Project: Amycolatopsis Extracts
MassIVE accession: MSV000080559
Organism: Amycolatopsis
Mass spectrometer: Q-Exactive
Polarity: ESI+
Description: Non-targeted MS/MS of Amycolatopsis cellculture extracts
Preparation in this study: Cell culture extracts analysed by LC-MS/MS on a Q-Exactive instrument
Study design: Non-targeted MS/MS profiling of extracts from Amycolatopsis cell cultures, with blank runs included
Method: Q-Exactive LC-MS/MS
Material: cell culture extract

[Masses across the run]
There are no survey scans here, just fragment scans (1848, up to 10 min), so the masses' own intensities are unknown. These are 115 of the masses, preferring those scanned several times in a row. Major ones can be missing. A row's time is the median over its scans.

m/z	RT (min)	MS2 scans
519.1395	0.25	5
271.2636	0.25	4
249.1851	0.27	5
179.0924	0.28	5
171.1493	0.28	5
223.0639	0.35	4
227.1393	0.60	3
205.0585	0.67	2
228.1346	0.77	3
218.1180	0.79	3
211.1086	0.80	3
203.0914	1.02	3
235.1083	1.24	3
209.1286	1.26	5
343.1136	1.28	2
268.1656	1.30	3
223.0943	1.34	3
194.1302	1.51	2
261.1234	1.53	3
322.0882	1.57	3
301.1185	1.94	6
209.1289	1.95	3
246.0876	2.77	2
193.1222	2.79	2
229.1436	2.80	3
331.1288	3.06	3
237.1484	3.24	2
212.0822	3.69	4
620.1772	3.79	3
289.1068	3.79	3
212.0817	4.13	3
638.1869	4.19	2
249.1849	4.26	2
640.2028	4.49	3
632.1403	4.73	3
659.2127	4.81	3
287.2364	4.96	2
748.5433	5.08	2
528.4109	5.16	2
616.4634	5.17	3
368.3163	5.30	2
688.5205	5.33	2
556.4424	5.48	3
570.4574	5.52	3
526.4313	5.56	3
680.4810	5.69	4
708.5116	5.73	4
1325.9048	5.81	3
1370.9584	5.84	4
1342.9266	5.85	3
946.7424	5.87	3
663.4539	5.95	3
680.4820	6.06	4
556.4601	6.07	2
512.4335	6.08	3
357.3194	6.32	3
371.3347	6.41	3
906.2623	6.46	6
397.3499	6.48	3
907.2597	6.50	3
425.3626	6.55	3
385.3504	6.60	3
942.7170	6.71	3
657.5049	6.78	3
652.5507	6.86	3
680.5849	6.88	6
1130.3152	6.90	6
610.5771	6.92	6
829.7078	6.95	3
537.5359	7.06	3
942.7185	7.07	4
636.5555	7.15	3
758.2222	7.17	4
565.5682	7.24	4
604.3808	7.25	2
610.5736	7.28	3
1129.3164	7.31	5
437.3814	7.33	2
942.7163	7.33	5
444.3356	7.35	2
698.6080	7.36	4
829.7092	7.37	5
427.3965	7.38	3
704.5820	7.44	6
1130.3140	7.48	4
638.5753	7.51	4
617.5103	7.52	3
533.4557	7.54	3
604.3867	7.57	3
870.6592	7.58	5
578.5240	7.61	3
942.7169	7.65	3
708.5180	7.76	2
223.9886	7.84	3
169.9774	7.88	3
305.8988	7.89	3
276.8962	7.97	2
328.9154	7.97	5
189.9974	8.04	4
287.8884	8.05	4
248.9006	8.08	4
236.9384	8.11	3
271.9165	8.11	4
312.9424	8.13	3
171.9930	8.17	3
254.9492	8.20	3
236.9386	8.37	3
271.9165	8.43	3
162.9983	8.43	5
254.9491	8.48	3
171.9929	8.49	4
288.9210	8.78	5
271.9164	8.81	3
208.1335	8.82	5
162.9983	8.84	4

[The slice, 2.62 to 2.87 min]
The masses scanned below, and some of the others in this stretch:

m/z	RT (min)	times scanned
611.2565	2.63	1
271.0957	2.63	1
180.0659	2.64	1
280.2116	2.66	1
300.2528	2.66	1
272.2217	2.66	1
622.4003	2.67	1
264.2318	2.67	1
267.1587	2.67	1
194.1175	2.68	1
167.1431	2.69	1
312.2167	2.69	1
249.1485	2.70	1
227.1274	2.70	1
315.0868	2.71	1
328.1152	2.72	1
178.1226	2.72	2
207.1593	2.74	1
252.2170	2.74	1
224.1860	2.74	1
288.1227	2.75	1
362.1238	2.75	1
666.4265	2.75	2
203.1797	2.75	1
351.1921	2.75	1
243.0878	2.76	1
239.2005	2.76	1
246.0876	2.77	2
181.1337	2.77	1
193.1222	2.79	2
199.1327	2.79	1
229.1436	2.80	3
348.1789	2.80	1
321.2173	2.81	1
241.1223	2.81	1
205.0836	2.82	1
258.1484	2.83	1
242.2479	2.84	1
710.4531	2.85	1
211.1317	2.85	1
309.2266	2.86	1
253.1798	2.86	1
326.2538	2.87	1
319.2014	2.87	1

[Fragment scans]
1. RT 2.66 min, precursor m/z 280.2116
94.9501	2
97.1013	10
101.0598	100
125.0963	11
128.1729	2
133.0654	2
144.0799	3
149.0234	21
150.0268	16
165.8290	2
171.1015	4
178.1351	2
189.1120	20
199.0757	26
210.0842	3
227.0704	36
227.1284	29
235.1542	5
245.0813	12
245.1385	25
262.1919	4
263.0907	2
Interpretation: Assigned ions: 125.0963 C8H13O+, 101.0598 C5H9O2+, 97.1013 C7H13+. Ion formula probably C13H30NO5+.

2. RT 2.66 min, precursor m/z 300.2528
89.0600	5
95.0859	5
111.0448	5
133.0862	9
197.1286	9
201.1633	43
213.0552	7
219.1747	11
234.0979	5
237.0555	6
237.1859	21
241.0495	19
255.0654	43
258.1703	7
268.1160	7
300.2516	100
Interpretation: Ion formula probably C17H34NO3+. The call may need more than this one scan.

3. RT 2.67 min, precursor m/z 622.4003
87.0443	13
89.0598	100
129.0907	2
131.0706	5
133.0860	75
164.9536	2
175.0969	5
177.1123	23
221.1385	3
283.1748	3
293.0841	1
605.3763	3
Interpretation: C27H60NO14+; most likely C27H56O14 as [M+NH4]+. No structure assigned.
Possible structures for C27H56O14 [M+NH4]+ (probability): COCCOCCOCCOCCOCCOCCOCCOCCOCCOCCOCCOCCOCCO: 24%; OCCOCCOCCOCCOCCOCCOCCCOCCOCCOCCOCCOCCOCCO (in silico): 4%; CC(COCCOCCOCCOCCOCCOCCO)OCCOCCOCCOCCOCCOCCO (in silico): 3%; CC(O)COCCOCCOCCOCCOCCOCCOCCOCCOCCOCCOCCOCCO (in silico): 3%; not listed: 66%

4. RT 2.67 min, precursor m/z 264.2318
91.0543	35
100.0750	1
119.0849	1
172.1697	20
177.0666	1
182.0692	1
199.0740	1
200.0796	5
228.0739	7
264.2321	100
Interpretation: C17H30NO+; most likely C17H30NO as [M]+. No structure assigned.
Possible structures (probability): C[N+](C)(CCCCCCCCO)Cc1ccccc1 as [M]+ (in silico): 15%; 10-(benzylamino)decan-1-ol, OCCCCCCCCCCNCc1ccccc1 as [M+H]+: 5%; not listed: 80%

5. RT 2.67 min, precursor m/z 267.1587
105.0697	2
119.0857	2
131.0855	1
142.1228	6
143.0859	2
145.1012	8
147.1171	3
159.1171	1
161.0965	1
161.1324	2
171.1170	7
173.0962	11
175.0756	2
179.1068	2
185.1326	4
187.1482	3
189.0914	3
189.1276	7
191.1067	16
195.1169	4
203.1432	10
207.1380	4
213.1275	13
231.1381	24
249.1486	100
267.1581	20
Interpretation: Fragment formulas: 249.1486 C15H21O3+, 231.1381 C15H19O2+, 213.1275 C15H17O+, 191.1067 C12H15O2+. Ion formula C15H23O4+; adduct and structure open.

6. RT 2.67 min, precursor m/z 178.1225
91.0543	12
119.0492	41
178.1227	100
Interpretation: Fragment formulas: 119.0492 C8H7O+, 91.0543 C7H7+. Ion formula C11H16NO+; adduct and structure open.

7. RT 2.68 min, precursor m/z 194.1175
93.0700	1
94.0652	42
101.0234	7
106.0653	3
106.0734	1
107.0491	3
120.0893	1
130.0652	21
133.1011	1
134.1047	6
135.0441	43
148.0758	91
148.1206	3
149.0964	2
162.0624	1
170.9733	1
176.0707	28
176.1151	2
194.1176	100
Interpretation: C11H16NO2+; most likely C11H15NO2 as [M+H]+. No structure assigned.
Possible structures for C11H15NO2 [M+H]+ (probability): Ethyl 2-(ethylamino)benzoate, CCNc1ccccc1C(=O)OCC: 35%; not listed: 65%

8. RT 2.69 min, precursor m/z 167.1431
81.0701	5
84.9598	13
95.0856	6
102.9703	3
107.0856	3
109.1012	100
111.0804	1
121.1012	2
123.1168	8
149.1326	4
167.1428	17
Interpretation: Fragment formulas: 123.1168 C9H15+, 109.1012 C8H13+. Ion formula C11H19O+; adduct and structure open.

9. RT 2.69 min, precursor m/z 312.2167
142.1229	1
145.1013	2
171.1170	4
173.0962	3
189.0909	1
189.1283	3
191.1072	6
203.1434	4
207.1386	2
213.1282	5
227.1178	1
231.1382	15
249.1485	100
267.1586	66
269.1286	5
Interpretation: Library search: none. Candidate ion formulas, none certain: C17H30NO4+, score 0.73. Losses from the precursor: C2H7N to 267.1586.

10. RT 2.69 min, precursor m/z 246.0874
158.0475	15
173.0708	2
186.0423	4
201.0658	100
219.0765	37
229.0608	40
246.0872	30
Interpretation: The precursor loses H3N (ammonia) to 229.0608, CHN (hydrogen cyanide) to 219.0765, CH3NO (formamide (or NH3 + CO)) to 201.0658. Putatively Dipyrimicin B (C12H11N3O3, [M+H]+): COc1cc(C(N)=O)nc(-c2ccccn2)c1O

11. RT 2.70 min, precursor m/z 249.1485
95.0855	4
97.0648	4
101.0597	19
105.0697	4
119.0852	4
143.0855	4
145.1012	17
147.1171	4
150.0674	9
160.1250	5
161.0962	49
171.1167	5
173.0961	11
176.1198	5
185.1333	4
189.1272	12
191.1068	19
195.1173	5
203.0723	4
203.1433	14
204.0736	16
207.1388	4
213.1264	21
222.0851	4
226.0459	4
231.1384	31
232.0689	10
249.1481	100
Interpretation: Ion formula C15H21O3+; adduct and structure open.

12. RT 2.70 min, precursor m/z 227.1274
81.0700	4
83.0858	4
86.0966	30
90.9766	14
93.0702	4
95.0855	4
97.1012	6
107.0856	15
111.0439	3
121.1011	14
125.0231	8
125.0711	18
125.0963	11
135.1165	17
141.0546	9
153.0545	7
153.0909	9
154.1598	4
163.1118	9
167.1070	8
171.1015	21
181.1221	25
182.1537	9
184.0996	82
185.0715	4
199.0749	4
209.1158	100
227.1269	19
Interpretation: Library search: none. No formula scored well. Losses from the precursor: H2O to 209.1158, CH2O2 to 181.1221. Fragments with one fitting formula: 135.1165 C10H15+, 121.1011 C9H13+, 107.0856 C8H11+, 97.1012 C7H13+, 86.0966 C5H12N+.

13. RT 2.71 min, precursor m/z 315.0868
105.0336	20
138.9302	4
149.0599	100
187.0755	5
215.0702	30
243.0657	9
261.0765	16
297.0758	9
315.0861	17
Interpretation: Peaks explained: 215.0702 C13H11O3+, 149.0599 C9H9O2+. C17H15O6+; most likely C17H14O6 as [M+H]+. No structure assigned.

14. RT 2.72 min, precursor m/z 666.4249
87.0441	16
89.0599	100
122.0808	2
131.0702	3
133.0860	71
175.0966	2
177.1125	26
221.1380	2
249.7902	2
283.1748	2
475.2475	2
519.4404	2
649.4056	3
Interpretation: C29H64NO15+; most likely C29H60O15 as [M+NH4]+. No structure assigned.
Possible structures for C29H60O15 [M+NH4]+ (probability): COCCOCCOCCOCCOCCOCCOCCOCCOCCOCCOCCOCCOCCOCCO: 16%; OCCOCCOCCOCCOCCOCCOCCCOCCOCCOCCOCCOCCOCCOCCO (in silico): 6%; not listed: 78%

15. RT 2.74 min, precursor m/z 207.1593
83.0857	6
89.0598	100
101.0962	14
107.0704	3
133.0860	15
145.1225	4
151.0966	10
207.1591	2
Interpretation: Triethylene glycol monobutyl ether, CCCCOCCOCCOCCO; C10H22O4, [M+H]+. No standard was run.
Possible structures for C10H22O4 [M+H]+ (probability): Triethylene glycol monobutyl ether, CCCCOCCOCCOCCO: 98%; not listed: 2%

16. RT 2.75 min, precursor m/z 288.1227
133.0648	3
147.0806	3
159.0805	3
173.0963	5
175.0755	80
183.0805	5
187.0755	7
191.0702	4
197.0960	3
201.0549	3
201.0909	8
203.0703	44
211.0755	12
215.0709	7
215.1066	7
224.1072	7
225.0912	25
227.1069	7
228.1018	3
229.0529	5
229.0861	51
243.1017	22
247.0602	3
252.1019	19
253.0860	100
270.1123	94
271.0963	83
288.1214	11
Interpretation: Ion formula C16H18NO4+; adduct and structure open.

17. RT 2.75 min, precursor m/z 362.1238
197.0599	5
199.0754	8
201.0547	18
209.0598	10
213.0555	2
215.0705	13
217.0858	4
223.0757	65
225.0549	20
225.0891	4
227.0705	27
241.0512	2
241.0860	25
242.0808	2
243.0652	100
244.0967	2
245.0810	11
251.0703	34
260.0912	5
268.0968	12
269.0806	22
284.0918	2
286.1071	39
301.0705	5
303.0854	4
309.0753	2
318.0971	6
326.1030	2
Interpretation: C18H20NO7+; most likely C18H19NO7 as [M+H]+. No structure assigned.

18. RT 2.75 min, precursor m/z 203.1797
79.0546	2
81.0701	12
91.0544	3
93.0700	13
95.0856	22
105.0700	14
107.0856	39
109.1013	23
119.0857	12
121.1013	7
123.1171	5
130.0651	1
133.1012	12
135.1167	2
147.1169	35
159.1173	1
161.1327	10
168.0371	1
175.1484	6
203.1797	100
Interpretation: Ion formula C15H23+; adduct and structure open.

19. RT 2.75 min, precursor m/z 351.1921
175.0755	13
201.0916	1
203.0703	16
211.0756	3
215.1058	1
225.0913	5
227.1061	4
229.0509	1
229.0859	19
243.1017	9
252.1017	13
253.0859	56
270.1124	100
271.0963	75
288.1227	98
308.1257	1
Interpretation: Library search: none. Candidate ion formulas, none certain: C18H27N2O5+, score 0.21.

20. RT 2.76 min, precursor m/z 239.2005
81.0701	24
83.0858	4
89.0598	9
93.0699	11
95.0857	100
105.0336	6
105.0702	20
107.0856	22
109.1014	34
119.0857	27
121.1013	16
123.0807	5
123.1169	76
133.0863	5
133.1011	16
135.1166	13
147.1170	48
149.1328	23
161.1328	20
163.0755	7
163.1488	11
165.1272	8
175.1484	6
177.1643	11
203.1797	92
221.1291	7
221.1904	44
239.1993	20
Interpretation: C15H27O2+; most likely C15H26O2 as [M+H]+. No structure assigned.

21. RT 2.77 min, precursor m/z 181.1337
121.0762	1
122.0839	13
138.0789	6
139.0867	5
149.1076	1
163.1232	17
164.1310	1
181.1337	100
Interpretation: Fragments: 163.1232 C10H15N2+, 139.0867 C7H11N2O+, 121.0762 C7H9N2+. C10H17N2O+; most likely C10H16N2O as [M+H]+. No structure assigned.

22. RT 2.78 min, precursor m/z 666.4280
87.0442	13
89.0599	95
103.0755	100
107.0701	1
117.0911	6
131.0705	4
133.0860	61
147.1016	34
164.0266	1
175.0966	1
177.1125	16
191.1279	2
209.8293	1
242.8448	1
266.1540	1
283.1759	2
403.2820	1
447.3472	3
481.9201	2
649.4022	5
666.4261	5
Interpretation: Peaks explained: 103.0755 C5H11O2+, 89.0599 C4H9O2+. [M+NH4]+ of C29H60O15, probably COCCOCCOCCOCCOCCOCCOCCOCCOCCOCCOCCOCCOCCOCCO.
Possible structures for C29H60O15 [M+NH4]+ (probability): COCCOCCOCCOCCOCCOCCOCCOCCOCCOCCOCCOCCOCCOCCO: 72%; not listed: 28%

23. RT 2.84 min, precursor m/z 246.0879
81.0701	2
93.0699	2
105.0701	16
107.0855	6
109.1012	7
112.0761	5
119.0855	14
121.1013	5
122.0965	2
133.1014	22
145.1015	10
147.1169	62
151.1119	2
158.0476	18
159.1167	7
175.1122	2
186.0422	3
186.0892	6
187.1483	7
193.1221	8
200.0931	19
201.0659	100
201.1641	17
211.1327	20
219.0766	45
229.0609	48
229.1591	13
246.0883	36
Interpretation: [M+H]+ of C12H11N3O3; a weak lead is Dipyrimicin B, COc1cc(C(N)=O)nc(-c2ccccn2)c1O or something close to it.
Possible structures for C12H11N3O3 [M+H]+ (probability): Dipyrimicin B, COc1cc(C(N)=O)nc(-c2ccccn2)c1O: 42%; not listed: 58%

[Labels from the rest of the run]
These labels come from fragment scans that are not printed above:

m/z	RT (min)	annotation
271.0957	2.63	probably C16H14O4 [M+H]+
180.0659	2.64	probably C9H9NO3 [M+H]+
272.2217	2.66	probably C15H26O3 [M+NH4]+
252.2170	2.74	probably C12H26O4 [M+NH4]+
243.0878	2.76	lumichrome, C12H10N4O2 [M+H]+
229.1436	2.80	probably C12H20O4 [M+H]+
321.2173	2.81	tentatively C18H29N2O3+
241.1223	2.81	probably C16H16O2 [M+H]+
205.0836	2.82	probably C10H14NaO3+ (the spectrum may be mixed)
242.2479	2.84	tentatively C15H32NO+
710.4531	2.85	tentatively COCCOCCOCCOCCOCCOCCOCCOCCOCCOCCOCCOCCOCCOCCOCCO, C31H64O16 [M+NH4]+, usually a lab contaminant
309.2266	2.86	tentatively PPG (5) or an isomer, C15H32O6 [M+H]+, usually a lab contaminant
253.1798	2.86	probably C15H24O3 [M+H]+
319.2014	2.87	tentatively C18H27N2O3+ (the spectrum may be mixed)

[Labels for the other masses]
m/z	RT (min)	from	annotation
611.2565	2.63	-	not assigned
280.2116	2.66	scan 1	tentatively C13H30NO5+
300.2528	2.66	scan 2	tentatively C17H34NO3+
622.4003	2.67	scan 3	probably C27H56O14 [M+NH4]+, in a PEG-type series, so probably a contaminant
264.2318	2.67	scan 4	probably C17H30NO [M]+
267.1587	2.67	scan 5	C15H23O4+
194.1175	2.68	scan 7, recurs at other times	probably C11H15NO2 [M+H]+ (perhaps background, or a peak's tail)
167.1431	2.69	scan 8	C11H19O+
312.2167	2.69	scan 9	not assigned
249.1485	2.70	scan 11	C15H21O3+
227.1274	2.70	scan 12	not assigned
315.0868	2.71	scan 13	probably C17H14O6 [M+H]+
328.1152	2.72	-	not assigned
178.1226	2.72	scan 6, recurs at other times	C11H16NO+ (perhaps background, or a peak's tail)
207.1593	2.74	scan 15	Triethylene glycol monobutyl ether, C10H22O4 [M+H]+, usually a lab contaminant
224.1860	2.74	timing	probably [M+NH4]+ of the molecule that gives 207.1593 (Triethylene glycol monobutyl ether), usually a lab contaminant
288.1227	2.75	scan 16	C16H18NO4+
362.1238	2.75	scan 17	probably C18H19NO7 [M+H]+
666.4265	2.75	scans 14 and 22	likely COCCOCCOCCOCCOCCOCCOCCOCCOCCOCCOCCOCCOCCOCCO, C29H60O15 [M+NH4]+, usually a lab contaminant
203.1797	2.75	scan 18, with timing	probably [M+H-2H2O]+ of the molecule that gives 239.2005 (C15H26O2)
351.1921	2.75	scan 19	not assigned
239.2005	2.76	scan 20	probably C15H26O2 [M+H]+
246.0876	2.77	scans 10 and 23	putatively Dipyrimicin B, C12H11N3O3 [M+H]+
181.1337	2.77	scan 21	probably C10H16N2O [M+H]+
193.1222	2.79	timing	probably [M+H-2H2O]+ of the molecule that gives 229.1436 (C12H20O4)
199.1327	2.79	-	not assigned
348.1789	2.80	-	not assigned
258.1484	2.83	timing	probably [M+NH4]+ of the molecule that gives 241.1223 (C16H16O2)
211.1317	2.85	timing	probably [M+H-H2O]+ of the molecule that gives 229.1436 (C12H20O4)
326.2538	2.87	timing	probably [M+NH4]+ of the molecule that gives 309.2266 (tentatively PPG (5) or an isomer), usually a lab contaminant

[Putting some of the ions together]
- At 2.74 min, 2 masses probably come from one molecule, Triethylene glycol monobutyl ether (C10H22O4), usually a lab contaminant: 207.1593 [M+H]+ and 224.1860 [M+NH4]+.
- At 2.76 min, 2 masses probably come from one molecule, C15H26O2: 239.2005 [M+H]+ and 203.1797 [M+H-2H2O]+.
- At 2.80 min, 3 masses probably come from one molecule, C12H20O4: 229.1436 [M+H]+, 211.1317 [M+H-H2O]+ and 193.1222 [M+H-2H2O]+.
- At 2.81 min, 2 masses probably come from one molecule, C16H16O2: 241.1223 [M+H]+ and 258.1484 [M+NH4]+.
- At 2.86 min, 2 masses probably come from one molecule, tentatively PPG (5) or an isomer (C15H32O6), usually a lab contaminant: 309.2266 [M+H]+ and 326.2538 [M+NH4]+.